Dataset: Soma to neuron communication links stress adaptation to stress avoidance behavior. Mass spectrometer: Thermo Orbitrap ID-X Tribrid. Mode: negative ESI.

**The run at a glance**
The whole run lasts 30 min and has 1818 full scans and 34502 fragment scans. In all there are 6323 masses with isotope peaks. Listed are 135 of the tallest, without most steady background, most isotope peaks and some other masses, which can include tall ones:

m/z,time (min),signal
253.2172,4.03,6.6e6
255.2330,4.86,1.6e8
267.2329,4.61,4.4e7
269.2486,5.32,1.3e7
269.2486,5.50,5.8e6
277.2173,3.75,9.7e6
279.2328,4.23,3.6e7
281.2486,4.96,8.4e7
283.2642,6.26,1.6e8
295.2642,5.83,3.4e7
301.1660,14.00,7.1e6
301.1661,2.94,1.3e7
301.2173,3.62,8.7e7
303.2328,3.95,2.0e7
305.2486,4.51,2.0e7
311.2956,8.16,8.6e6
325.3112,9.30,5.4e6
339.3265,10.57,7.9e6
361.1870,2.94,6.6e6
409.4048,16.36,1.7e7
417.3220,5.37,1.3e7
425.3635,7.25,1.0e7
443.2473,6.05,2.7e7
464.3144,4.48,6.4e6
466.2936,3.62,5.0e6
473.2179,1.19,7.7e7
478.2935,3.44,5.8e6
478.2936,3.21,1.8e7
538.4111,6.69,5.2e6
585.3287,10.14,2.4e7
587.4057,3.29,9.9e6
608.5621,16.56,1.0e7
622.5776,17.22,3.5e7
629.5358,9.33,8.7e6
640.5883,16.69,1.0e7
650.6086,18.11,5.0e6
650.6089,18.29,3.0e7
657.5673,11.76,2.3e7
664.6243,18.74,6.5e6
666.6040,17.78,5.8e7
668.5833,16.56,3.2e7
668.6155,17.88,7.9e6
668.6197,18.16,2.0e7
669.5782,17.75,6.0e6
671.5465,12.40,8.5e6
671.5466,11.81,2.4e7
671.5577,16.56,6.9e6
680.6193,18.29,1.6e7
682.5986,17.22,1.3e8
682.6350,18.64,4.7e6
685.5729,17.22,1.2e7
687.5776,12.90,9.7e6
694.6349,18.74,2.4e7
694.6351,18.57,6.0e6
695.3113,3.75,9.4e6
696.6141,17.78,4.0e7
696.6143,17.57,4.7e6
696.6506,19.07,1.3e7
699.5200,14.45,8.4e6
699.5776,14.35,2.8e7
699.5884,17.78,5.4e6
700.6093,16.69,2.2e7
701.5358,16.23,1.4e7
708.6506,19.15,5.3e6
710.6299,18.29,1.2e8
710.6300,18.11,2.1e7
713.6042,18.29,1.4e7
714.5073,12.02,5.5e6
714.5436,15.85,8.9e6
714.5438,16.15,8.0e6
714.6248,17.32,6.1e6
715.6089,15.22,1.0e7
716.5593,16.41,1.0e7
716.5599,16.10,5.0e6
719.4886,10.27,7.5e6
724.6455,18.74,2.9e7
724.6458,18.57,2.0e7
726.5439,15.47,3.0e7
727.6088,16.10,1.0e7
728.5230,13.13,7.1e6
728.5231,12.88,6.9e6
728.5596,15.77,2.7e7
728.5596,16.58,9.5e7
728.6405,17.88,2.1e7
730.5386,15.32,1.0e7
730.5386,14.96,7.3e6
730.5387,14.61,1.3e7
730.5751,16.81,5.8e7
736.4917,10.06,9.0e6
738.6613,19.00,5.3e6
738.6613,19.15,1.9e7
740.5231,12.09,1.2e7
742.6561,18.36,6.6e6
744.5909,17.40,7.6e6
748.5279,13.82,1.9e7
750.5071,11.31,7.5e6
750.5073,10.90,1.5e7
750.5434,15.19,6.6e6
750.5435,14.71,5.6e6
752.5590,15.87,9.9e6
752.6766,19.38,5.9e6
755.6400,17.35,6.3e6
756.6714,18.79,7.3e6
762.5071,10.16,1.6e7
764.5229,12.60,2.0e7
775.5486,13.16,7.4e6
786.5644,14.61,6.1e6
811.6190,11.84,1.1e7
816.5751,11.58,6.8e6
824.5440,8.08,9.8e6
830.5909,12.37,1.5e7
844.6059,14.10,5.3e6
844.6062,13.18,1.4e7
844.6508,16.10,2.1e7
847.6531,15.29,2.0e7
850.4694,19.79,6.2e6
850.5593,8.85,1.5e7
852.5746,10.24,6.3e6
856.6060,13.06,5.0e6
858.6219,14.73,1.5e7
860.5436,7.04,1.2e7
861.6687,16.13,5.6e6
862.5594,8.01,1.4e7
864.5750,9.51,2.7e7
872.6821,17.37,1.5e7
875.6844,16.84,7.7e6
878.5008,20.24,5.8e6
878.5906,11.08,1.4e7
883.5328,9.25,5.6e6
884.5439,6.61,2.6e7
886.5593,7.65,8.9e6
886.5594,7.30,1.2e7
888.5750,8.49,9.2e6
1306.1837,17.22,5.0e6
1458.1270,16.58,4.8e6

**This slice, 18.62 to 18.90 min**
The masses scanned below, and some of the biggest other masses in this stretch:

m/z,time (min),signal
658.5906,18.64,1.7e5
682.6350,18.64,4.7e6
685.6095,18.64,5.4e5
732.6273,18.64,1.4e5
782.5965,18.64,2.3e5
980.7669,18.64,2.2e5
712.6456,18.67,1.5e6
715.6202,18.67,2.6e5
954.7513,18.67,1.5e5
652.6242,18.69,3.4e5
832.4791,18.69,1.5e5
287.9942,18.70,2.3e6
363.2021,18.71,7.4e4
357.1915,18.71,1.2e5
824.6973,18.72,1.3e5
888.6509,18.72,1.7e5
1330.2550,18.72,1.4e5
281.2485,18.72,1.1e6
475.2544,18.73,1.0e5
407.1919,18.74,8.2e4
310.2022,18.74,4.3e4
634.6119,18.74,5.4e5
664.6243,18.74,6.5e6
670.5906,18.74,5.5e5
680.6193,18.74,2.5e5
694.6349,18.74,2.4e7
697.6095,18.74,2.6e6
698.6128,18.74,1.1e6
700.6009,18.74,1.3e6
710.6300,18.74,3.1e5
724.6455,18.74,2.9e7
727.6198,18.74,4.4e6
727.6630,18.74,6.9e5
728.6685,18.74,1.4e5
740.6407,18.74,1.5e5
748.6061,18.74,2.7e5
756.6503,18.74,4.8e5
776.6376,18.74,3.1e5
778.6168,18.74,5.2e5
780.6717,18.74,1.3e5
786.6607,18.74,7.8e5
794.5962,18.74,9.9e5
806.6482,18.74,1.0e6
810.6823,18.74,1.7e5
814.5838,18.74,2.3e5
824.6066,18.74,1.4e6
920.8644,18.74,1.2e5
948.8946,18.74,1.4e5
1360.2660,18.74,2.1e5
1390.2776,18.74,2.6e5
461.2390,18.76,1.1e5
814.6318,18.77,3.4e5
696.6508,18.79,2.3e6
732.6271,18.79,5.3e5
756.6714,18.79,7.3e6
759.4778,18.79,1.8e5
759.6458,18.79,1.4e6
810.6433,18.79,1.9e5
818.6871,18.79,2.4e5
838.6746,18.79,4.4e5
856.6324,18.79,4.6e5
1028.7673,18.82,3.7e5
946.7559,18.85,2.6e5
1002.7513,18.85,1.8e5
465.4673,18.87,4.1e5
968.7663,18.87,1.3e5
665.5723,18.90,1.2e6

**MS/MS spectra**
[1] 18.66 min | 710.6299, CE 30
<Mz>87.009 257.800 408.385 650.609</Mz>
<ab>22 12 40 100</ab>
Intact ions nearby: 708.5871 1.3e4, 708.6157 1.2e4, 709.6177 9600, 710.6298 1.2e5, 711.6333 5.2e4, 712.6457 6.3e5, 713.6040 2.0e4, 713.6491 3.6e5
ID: The ion is C43H84NO6-. Estimated probability 0.98.
Peak assignments:
  650.609: C41H80NO4- (loss of C2H4O2)
  408.385: C26H50NO2-
  87.009: C3H3O3-

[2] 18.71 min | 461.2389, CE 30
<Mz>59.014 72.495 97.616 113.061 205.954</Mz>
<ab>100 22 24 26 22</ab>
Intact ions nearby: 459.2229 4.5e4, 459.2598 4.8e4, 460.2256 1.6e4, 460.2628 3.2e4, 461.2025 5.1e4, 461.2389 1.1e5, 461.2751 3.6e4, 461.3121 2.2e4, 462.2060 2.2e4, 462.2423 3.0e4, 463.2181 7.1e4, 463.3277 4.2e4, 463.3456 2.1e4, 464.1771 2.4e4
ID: The ion is C22H37O10-. A better scan would help confirm this. Estimated probability 0.98. The spectrum may be mixed.
Peak assignments:
  113.061: C6H9O2-
  59.014: C2H3O2-

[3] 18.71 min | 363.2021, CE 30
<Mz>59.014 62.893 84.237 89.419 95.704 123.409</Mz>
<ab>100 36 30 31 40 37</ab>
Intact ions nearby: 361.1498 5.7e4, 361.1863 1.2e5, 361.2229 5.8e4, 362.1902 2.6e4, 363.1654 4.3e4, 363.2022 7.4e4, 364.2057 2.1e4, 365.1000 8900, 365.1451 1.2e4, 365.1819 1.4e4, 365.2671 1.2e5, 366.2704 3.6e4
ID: The ion is C17H31O8-. A better scan would help confirm this. Much of the strong signal is not assigned to this ion.

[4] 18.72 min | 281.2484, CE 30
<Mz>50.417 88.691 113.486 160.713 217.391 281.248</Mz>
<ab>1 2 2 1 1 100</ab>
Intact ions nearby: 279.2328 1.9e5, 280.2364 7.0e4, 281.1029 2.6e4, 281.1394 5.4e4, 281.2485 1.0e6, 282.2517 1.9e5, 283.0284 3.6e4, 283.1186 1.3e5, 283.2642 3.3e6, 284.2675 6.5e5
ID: The ion is C18H33O2-. May be an in-source fragment.

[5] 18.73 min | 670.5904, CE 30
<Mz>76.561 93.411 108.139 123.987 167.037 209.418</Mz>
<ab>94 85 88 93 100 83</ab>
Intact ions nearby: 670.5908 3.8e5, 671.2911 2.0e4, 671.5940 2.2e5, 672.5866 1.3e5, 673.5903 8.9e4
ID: The ion is C41H81ClNO3-. Another ion of the same compound would help confirm this. Much of the strong signal is not assigned to this ion.

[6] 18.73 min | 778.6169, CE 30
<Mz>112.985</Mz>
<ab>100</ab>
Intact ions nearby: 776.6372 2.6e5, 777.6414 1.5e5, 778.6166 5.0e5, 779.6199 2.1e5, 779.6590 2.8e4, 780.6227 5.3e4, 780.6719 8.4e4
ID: Elutes with scan 1, and together they fit one molecule, C42H83NO4, as [M+HCOO]- there and [M+HCOO+HCOONa]- here. Without that clue: Likely the lipid Cer 42:1;O3 (C42H83NO4, [M+CF3COO]-). Another ion of the same compound would help confirm this. Estimated probability 0.81.
Peak assignments:
  112.985: C2F3O2-

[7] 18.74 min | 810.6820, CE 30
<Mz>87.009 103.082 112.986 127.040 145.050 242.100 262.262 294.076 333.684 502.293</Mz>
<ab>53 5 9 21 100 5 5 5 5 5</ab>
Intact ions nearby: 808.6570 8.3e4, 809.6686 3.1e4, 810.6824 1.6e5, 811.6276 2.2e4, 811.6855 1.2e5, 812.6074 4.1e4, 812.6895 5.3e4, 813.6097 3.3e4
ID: Not annotated.

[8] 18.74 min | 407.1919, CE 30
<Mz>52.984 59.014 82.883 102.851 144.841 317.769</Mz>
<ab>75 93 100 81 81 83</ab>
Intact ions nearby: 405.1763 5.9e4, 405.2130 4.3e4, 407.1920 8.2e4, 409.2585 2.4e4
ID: Tentative composition C18H31O10-. A better scan would help confirm this. Much of the strong signal is not assigned to this ion.

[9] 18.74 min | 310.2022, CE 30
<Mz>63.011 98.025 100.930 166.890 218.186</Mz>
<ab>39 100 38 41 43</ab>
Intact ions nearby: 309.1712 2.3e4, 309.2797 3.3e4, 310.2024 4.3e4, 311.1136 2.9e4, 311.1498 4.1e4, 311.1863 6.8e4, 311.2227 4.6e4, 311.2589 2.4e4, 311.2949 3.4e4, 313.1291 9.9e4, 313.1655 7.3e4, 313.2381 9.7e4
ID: Tentative composition C17H28NO4-. A better scan would help confirm this. Estimated probability 0.88.
Peak assignments:
  98.025: C4H4NO2-
  63.011: C4HN-•

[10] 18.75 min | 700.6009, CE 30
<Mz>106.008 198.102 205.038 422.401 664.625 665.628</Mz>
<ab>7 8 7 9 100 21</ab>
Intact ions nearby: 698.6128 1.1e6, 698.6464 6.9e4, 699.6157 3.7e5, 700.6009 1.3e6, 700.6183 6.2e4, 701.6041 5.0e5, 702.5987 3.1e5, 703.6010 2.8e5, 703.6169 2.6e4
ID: Comes out with scan 6, and together they fit one molecule, C42H83NO4, as [M+CF3COO]- there and [M+Cl]- here. Likely the lipid Cer 42:1;O3 (C42H83NO4, [M+Cl]-). Another ion of the same compound would help confirm this. Estimated probability 0.81.
Peak assignments:
  664.625: C42H82NO4- (loss of HCl)
  422.401: C27H52NO2-

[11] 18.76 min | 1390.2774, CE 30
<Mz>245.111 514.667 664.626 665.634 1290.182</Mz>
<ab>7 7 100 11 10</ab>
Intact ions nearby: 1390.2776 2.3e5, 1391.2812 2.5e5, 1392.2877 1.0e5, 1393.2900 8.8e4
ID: Tentative composition C86H169N2O10-. Another ion of the same compound would help confirm this. Much of the strong signal is not assigned to this ion.

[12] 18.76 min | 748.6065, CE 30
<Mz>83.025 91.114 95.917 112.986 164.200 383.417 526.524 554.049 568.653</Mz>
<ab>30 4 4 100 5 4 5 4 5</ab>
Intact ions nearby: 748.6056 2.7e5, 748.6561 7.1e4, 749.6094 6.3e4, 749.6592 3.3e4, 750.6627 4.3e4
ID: Comes out with scan 5, and together they fit one molecule, C41H81NO3, as [M+Cl]- there and [M+CF3COO]- here. Going by this scan only: Tentative composition C43H83NNaO7-. Another ion of the same compound would help confirm this. Estimated probability 0.85.
Peak assignments:
  112.986: C2H2NaO4-

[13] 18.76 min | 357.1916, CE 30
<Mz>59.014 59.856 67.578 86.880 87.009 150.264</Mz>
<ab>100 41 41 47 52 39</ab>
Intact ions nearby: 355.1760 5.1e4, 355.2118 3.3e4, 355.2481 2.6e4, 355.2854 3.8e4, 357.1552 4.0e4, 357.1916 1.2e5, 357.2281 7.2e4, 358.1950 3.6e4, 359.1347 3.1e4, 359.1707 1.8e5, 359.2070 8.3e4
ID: The ion is C18H29O7-. Much of the strong signal is not assigned to this ion.

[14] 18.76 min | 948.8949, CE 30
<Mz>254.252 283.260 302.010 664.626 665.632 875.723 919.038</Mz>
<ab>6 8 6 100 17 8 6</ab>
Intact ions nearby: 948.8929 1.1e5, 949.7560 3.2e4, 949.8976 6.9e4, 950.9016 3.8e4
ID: Tentative composition C60H118NO6-. A better scan would help confirm this. Estimated probability 0.71.
Peak assignments:
  664.626: C42H82NO4-

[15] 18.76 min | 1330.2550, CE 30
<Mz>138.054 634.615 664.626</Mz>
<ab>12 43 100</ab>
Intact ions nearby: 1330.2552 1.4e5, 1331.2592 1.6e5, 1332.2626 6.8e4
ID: Appears at about the same time as scan 6, and the two masses fit one molecule, C42H83NO4, as [M+CF3COO]- there and [2M-H]- here. That would make the ion C84H165N2O8-.

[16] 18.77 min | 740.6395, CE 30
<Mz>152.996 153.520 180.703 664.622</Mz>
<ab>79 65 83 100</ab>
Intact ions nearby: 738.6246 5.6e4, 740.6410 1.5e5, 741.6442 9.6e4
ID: Tentative composition C44H86NO7-. Another ion of the same compound would help confirm this. Much of the strong signal is not assigned to this ion.

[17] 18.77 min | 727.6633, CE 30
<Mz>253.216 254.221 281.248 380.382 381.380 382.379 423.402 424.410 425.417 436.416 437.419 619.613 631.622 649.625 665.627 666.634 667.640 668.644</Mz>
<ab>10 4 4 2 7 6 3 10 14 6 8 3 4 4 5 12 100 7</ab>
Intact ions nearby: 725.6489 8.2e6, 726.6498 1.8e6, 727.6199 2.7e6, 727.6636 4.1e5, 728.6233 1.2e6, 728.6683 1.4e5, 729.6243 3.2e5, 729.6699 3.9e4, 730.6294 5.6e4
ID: Tentative composition C44H88NO6-. What was isolated is the M+1 isotope of that ion. The spectrum may be mixed.

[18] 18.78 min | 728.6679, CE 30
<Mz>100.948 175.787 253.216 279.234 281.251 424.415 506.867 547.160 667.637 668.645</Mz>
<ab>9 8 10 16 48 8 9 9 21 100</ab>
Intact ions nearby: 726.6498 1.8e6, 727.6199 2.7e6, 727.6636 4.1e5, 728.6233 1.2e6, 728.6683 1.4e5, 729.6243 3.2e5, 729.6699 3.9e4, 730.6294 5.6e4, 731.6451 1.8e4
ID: Tentative composition C44H88NO6-. What was isolated is the M+2 isotope of that ion. The spectrum may be mixed.

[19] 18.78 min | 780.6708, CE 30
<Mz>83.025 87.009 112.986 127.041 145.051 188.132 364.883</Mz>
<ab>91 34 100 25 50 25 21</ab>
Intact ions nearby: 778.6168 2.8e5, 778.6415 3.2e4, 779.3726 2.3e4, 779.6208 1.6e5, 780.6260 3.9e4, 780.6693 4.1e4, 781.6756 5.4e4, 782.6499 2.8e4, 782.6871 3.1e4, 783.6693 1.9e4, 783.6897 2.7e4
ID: Unknown.

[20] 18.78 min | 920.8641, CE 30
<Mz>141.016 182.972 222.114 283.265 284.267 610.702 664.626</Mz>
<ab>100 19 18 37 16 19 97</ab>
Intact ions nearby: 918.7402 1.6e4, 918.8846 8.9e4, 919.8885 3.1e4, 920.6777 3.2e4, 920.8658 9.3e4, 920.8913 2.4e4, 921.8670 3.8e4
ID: Tentative composition C58H114NO6-. A better scan would help confirm this.

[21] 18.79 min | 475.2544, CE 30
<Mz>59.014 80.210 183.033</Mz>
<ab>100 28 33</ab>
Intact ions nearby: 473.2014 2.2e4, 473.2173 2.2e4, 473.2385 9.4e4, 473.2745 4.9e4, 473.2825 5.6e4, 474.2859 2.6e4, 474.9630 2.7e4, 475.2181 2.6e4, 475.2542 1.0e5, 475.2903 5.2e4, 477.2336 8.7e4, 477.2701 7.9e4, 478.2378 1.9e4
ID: The ion is C23H39O10-. Another ion of the same compound would help confirm this. Estimated probability 0.94. The spectrum may be mixed.
Peak assignments:
  59.014: C2H3O2-

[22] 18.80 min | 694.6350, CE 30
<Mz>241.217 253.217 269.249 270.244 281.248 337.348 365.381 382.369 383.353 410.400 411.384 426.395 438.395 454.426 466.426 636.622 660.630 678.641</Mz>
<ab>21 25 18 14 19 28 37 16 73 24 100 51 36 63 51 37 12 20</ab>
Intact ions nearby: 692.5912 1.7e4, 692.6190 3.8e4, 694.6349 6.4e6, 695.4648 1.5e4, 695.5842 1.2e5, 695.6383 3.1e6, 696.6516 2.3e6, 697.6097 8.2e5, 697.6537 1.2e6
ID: Elutes with scan 16, and the two masses fit one molecule, C43H85NO5, as [M+HCOO]- there and [M-H]- here. Likely the lipid Cer 43:1;O4 (C43H85NO5, [M-H]-). Estimated probability 0.87.
Peak assignments:
  466.426: C29H56NO3-
  454.426: C28H56NO3-
  438.395: C27H52NO3-
  426.395: C26H52NO3-
  411.384: C26H51O3-
  410.400: C26H52NO2-
  383.353: C24H47O3-
  382.369: C24H48NO2-
  337.348: C23H45O-
  281.248: C18H33O2-
  270.244: C16H32NO2-
  269.249: C17H33O2-
  253.217: C16H29O2-
  241.217: C15H29O2-

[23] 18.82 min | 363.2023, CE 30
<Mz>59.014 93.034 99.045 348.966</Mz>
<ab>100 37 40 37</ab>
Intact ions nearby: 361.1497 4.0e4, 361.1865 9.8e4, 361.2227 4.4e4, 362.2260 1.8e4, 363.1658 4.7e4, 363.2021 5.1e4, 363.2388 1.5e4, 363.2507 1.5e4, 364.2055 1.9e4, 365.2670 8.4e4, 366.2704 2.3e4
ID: Tentative composition C17H31O8-. Estimated probability 0.74. The spectrum may be mixed.
Peak assignments:
  99.045: C5H7O2-
  93.034: C6H5O-
  59.014: C2H3O2-

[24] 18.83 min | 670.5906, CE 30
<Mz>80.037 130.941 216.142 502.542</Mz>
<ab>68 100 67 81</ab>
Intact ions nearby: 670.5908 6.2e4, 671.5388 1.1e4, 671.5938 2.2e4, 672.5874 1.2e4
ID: The ion is C41H81ClNO3-. Another ion of the same compound would help confirm this. Much of the strong signal is not assigned to this ion.

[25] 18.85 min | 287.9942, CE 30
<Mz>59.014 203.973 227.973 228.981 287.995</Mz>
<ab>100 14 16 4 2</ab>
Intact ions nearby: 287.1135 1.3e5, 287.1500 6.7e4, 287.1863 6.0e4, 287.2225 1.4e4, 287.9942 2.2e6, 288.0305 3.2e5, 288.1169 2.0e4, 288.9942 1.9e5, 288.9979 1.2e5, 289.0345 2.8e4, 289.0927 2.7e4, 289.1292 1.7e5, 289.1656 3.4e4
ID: Mass differences fit C2H4O2 to 227.973. Candidate ion formulas, none certain: C8H8N3O5P2-, score 0.68; C6H11NO8PS-, score 0.15. The first would be C8H9N3O5P2 as [M-H]-. Under C8H8N3O5P2-: fragment formulas: 227.973 C6H4N3O3P2-, 203.973 C4H4N3O3P2-, 59.014 C2H3O2-.

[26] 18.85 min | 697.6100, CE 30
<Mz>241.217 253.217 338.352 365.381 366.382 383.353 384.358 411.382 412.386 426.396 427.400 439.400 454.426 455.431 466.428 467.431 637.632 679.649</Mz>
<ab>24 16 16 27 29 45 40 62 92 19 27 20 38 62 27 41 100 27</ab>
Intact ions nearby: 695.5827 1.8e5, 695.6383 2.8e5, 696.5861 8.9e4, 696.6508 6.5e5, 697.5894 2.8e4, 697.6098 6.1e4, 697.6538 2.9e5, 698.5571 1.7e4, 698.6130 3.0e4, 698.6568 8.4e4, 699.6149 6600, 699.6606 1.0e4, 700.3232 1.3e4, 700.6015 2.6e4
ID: Appears at about the same time as scan 5, and the two masses fit one molecule, C41H81NO3, as [M+Cl]- there and [M+NO3]- here. Going by this scan only: Reads as inorganic or metal-containing ion. A better scan would help confirm this. Estimated probability 0.78. The spectrum may be mixed.

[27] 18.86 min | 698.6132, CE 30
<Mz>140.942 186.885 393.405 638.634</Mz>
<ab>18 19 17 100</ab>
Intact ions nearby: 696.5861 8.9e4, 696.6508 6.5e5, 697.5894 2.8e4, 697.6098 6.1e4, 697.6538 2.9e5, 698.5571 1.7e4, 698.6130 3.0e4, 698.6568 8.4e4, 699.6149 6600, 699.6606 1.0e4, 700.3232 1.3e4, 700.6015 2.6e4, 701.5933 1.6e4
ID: Reads as inorganic or metal-containing ion. Estimated probability 0.65. The spectrum may be mixed.

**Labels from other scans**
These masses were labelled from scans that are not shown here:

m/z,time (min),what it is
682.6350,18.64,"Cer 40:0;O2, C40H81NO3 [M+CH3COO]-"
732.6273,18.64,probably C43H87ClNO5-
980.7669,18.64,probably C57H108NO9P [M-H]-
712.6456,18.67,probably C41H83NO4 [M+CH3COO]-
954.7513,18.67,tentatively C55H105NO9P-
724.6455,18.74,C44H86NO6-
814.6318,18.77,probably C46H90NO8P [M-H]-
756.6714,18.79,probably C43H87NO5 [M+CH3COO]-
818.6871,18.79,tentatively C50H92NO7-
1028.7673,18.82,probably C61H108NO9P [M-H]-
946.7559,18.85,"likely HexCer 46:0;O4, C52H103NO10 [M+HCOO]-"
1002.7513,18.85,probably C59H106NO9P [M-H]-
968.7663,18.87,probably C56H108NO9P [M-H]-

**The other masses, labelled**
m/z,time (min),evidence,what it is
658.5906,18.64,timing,probably [M+Cl]- of the molecule that gives 682.6350 (Cer 40:0;O2)
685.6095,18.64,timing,probably [M+NO3]- of the molecule that gives 682.6350 (Cer 40:0;O2)
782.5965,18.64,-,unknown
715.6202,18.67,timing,probably [M+NO3]- of the molecule that gives 712.6456 (C41H83NO4)
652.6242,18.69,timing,probably [M-H]- of the molecule that gives 712.6456 (C41H83NO4)
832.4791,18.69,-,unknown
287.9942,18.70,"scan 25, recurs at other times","unknown (perhaps background, or a peak's tail)"
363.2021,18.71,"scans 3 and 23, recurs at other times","probably C17H31O8- (the spectrum may be mixed) (perhaps background, or a peak's tail)"
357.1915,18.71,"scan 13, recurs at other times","probably C18H29O7- (the spectrum may be mixed) (perhaps background, or a peak's tail)"
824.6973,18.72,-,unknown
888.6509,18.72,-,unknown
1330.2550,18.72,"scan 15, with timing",probably [2M-H]- of the molecule that gives 700.6009 (likely Cer 42:1;O3)
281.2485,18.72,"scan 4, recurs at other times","probably C18H33O2- (perhaps background, or a peak's tail)"
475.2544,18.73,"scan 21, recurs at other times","probably C23H39O10- (the spectrum may be mixed) (perhaps background, or a peak's tail)"
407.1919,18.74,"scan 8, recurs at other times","tentatively C18H31O10- (the spectrum may be mixed) (perhaps background, or a peak's tail)"
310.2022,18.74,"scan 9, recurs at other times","tentatively C17H28NO4- (perhaps background, or a peak's tail)"
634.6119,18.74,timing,probably [M-H]- of the molecule that gives 670.5906 (C41H81NO3)
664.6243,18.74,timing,probably [M-H]- of the molecule that gives 700.6009 (likely Cer 42:1;O3)
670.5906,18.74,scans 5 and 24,"probably C41H81ClNO3- (the spectrum may be mixed), which with 634.6119, 680.6193 and 697.6095 fits [M+Cl]- of C41H81NO3"
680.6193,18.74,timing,probably [M+HCOO]- of the molecule that gives 670.5906 (C41H81NO3)
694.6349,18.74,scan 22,"likely Cer 43:1;O4, C43H85NO5 [M-H]-"
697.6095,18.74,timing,probably [M+NO3]- of the molecule that gives 670.5906 (C41H81NO3)
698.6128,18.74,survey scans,probably an isotope peak of 697.6095
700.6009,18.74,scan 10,"likely Cer 42:1;O3, C42H83NO4 [M+Cl]-"
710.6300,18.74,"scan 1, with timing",probably [M+HCOO]- of the molecule that gives 700.6009 (likely Cer 42:1;O3)
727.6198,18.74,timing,probably [M+NO3]- of the molecule that gives 700.6009 (likely Cer 42:1;O3)
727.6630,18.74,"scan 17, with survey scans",probably an isotope peak of 724.6455
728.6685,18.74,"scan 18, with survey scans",probably an isotope peak of 724.6455
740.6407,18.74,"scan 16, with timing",probably [M+HCOO]- of the molecule that gives 694.6349 (likely Cer 43:1;O4)
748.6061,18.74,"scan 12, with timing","tentatively C43H83NNaO7-, though it may just be [M+CF3COO]- of the molecule that gives 670.5906 (C41H81NO3)"
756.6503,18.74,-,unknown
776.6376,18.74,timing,probably [M-H+CH3COONa]- of the molecule that gives 694.6349 (likely Cer 43:1;O4)
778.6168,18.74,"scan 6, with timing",probably [M+CF3COO]- of the molecule that gives 700.6009 (likely Cer 42:1;O3)
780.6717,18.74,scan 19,unknown
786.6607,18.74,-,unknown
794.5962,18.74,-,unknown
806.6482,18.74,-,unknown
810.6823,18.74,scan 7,unknown
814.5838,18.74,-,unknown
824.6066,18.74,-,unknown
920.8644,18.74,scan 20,tentatively C58H114NO6-
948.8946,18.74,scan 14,tentatively C60H118NO6-
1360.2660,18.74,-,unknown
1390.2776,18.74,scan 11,tentatively C86H169N2O10- (the spectrum may be mixed)
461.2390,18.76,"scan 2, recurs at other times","probably C22H37O10- (the spectrum may be mixed) (perhaps background, or a peak's tail)"
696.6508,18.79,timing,probably [M-H]- of the molecule that gives 756.6714 (C43H87NO5)
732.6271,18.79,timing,probably [M+Cl]- of the molecule that gives 756.6714 (C43H87NO5)
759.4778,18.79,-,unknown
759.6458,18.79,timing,probably [M+NO3]- of the molecule that gives 756.6714 (C43H87NO5)
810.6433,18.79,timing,probably [M+CF3COO]- of the molecule that gives 756.6714 (C43H87NO5)
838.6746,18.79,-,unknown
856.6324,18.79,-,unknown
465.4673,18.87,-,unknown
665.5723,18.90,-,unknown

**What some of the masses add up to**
- At 18.64 min, 3 masses probably come from one molecule, Cer 40:0;O2 (C40H81NO3): 682.6350 [M+CH3COO]-, 658.5906 [M+Cl]- and 685.6095 [M+NO3]-.
- At 18.67 min, 3 masses probably come from one molecule, C41H83NO4: 712.6456 [M+CH3COO]-, 652.6242 [M-H]- and 715.6202 [M+NO3]-.
- At 18.74 min, 3 masses probably come from one molecule, likely Cer 43:1;O4 (C43H85NO5): 694.6349 [M-H]-, 740.6407 [M+HCOO]- and 776.6376 [M-H+CH3COONa]-.
- At 18.74 min, 6 masses probably come from one molecule, likely Cer 42:1;O3 (C42H83NO4): 700.6009 [M+Cl]-, 664.6243 [M-H]-, 710.6300 [M+HCOO]-, 727.6198 [M+NO3]-, 778.6168 [M+CF3COO]- and 1330.2550 [2M-H]-.
- At 18.74 min, 4 masses probably come from one molecule, C41H81NO3: 670.5906 [M+Cl]-, 634.6119 [M-H]-, 680.6193 [M+HCOO]- and 697.6095 [M+NO3]-.
- At 18.79 min, 5 masses probably come from one molecule, C43H87NO5: 756.6714 [M+CH3COO]-, 696.6508 [M-H]-, 732.6271 [M+Cl]-, 759.6458 [M+NO3]- and 810.6433 [M+CF3COO]-.